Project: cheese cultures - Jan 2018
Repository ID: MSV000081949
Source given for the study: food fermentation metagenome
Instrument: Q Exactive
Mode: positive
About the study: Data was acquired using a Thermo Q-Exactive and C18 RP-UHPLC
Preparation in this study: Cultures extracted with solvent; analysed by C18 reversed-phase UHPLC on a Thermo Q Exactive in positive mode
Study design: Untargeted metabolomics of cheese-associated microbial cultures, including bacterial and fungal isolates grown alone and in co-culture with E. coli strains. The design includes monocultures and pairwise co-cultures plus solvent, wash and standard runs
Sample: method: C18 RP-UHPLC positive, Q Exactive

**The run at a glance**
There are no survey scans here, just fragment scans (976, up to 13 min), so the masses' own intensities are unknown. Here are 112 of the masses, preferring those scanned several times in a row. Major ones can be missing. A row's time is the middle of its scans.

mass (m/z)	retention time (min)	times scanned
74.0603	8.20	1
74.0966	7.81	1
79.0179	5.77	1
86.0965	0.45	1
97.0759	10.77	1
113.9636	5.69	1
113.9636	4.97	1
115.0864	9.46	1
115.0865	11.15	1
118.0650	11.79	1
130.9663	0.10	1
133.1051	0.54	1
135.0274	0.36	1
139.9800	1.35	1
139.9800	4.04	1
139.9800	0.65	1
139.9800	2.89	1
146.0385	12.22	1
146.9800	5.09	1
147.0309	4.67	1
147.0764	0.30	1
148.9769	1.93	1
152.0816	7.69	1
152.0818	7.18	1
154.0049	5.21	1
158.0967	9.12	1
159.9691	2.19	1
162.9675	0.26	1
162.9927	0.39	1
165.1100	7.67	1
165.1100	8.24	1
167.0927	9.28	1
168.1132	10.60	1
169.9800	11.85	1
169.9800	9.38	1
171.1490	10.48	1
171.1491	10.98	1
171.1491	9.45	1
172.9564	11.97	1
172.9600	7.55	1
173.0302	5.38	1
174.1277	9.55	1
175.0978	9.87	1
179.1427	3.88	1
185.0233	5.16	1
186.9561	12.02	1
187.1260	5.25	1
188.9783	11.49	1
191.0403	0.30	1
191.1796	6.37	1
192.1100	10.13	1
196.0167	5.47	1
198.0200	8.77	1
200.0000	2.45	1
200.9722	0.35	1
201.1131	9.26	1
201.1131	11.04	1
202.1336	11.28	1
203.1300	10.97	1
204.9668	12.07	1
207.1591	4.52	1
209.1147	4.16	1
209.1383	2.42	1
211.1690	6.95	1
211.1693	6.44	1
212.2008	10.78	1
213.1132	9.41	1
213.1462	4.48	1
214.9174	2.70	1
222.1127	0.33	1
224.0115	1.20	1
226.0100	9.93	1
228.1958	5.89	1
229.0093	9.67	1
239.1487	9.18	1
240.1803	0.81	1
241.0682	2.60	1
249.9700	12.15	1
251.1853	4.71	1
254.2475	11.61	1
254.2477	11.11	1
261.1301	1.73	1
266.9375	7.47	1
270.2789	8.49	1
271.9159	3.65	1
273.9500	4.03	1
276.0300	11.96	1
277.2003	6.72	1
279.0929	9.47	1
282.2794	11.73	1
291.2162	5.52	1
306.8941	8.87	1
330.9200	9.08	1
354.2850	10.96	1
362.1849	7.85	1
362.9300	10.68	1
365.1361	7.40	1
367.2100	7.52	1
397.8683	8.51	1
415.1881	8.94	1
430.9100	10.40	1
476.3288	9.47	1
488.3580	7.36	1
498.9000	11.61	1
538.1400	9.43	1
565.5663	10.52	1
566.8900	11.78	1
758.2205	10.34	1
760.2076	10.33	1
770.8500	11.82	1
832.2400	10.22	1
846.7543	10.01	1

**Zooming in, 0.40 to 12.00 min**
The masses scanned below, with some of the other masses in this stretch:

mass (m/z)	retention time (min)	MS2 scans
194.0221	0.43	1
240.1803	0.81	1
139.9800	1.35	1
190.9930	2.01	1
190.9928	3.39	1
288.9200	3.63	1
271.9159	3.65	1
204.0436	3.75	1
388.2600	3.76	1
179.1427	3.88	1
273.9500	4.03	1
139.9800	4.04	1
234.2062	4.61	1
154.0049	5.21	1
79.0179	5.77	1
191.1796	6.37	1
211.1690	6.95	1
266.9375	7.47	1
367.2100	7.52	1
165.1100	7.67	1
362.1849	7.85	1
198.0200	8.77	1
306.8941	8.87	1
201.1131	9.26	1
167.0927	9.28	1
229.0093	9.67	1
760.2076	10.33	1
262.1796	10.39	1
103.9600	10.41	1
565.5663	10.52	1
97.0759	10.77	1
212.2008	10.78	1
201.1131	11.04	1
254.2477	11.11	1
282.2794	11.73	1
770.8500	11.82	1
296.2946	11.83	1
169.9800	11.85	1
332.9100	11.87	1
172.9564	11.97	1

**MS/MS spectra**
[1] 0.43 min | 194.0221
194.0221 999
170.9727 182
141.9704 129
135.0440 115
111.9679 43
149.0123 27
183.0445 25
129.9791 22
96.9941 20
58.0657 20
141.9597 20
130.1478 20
Likely inorganic or metal-containing ion. Estimated probability 0.80.

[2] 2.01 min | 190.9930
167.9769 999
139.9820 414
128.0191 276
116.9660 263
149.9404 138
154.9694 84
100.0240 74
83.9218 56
Likely inorganic or metal-containing ion. Estimated probability 0.80.

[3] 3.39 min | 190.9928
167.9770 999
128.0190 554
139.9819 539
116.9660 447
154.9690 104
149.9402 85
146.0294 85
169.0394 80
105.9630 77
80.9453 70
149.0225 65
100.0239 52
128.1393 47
Likely inorganic or metal-containing ion. Estimated probability 0.80.

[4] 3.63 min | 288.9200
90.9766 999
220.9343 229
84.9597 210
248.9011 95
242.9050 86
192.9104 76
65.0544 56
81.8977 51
Likely inorganic or metal-containing ion. Estimated probability 0.80.

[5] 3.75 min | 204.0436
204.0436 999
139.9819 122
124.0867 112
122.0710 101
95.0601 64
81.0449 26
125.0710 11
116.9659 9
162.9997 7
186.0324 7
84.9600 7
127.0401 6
C6H10N3O3S+; most likely C6H9N3O3S as [M+H]+. No structure assigned. Estimated probability 0.86.
Fragment ions: 81.0449 C4H5N2+ | 95.0601 C5H7N2+ | 122.0710 C6H8N3+ loss of H2O3S | 124.0867 C6H10N3+ loss of SO3 | 125.0710 C6H9N2O+ loss of HNO2S | 186.0324 C6H8N3O2S+ loss of H2O | 204.0436 precursor
Candidates for C6H9N3O3S [M+H]+, with the chance of each: (4-amino-2-methylpyrimidin-5-yl)methanesulfonic acid, Cc1ncc(CS(=O)(=O)O)c(N)n1, p=0.06 | (4,6-dimethylpyrimidin-2-yl)sulfamic acid, Cc1cc(C)nc(NS(=O)(=O)O)n1, p=0.06 | none of these, p=0.88

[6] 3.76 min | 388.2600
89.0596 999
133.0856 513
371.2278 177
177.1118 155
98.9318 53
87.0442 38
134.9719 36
Candidate ion formulas, none certain: C20H39NO4P+ 0.12.

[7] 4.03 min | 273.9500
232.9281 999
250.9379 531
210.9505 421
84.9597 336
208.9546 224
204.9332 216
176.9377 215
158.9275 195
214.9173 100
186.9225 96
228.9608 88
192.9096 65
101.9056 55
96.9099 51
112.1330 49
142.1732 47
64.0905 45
Likely inorganic or metal-containing ion. Estimated probability 0.80.

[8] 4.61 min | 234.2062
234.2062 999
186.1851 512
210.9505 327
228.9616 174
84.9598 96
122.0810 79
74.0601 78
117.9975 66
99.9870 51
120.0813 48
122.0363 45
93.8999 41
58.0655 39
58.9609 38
Best ion formula, uncertain: C12H28NO3+. A better scan would help confirm this. Estimated probability 0.87.
Fragment ions: 58.0655 C3H8N+ | 74.0601 C3H8NO+ | 122.0810 C4H12NO3+ | 186.1851 C11H24NO+ loss of CH4O2 | 234.2062 precursor

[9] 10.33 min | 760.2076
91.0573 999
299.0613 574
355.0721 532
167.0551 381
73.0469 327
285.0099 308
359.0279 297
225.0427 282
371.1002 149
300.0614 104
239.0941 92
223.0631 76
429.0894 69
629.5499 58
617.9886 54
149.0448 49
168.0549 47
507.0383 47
Likely siloxane background ion. Estimated probability 0.95.

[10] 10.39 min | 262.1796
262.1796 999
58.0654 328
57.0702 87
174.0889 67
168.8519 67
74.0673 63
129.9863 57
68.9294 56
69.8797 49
Best ion formula, uncertain: C16H24NO2+. Estimated probability 0.82.
Fragment ions: 57.0702 C4H9+ | 58.0654 C3H8N+ | 262.1796 precursor

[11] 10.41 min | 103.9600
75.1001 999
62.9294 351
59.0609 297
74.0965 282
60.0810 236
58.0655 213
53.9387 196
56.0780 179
Unassigned.

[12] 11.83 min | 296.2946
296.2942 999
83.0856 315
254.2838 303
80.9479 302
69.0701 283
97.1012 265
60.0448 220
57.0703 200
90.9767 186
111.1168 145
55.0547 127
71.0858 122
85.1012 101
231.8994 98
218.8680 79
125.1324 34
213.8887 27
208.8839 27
The ion is C19H38NO+. A better scan would help confirm this. Estimated probability 0.96.
Fragment ions: 55.0547 C4H7+ | 57.0703 C4H9+ | 60.0448 C2H6NO+ | 69.0701 C5H9+ | 71.0858 C5H11+ | 83.0856 C6H11+ | 85.1012 C6H13+ | 97.1012 C7H13+ | 111.1168 C8H15+ | 125.1324 C9H17+ | 254.2838 C17H36N+ loss of C2H2O | 296.2942 precursor

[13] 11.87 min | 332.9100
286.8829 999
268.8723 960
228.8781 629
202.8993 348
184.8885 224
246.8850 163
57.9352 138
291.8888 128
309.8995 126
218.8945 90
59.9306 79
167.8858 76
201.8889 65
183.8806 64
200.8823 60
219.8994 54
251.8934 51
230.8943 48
Likely inorganic or metal-containing ion. Estimated probability 0.80.

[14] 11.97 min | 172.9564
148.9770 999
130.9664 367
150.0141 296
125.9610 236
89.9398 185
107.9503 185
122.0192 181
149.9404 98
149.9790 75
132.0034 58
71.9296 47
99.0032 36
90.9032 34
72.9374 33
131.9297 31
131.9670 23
Likely inorganic or metal-containing ion. Estimated probability 0.80.

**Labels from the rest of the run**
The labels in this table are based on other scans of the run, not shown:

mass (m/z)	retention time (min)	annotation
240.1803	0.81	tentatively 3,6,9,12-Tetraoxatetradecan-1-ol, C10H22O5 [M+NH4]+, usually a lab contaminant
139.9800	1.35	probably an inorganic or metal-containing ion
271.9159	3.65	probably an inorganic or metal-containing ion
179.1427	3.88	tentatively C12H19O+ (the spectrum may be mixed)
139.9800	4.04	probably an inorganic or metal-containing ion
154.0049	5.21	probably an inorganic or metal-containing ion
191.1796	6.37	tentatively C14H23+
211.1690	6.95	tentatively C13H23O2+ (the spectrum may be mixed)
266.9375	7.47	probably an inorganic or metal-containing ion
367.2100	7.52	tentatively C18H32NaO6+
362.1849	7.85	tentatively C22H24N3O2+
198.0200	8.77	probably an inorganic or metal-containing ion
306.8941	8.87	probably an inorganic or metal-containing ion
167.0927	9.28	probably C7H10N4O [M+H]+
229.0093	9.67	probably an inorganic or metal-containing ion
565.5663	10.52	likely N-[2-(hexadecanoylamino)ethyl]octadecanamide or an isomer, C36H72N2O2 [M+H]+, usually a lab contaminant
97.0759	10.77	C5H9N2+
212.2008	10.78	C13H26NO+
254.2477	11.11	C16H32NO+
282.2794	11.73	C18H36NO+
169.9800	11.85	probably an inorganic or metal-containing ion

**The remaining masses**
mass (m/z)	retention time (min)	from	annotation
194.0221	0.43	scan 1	probably an inorganic or metal-containing ion
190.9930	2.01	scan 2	probably an inorganic or metal-containing ion
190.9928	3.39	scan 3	probably an inorganic or metal-containing ion
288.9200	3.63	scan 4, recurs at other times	probably an inorganic or metal-containing ion (perhaps background, or a peak's tail)
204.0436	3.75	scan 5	probably C6H9N3O3S [M+H]+
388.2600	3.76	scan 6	unknown
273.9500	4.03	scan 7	probably an inorganic or metal-containing ion
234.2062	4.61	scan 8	tentatively C12H28NO3+
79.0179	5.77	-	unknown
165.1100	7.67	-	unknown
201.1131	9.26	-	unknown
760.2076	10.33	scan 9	probably a siloxane background ion
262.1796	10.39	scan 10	tentatively C16H24NO2+
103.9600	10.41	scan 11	unknown
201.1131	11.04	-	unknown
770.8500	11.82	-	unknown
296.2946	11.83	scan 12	probably C19H38NO+
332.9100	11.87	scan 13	probably an inorganic or metal-containing ion
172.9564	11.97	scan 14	probably an inorganic or metal-containing ion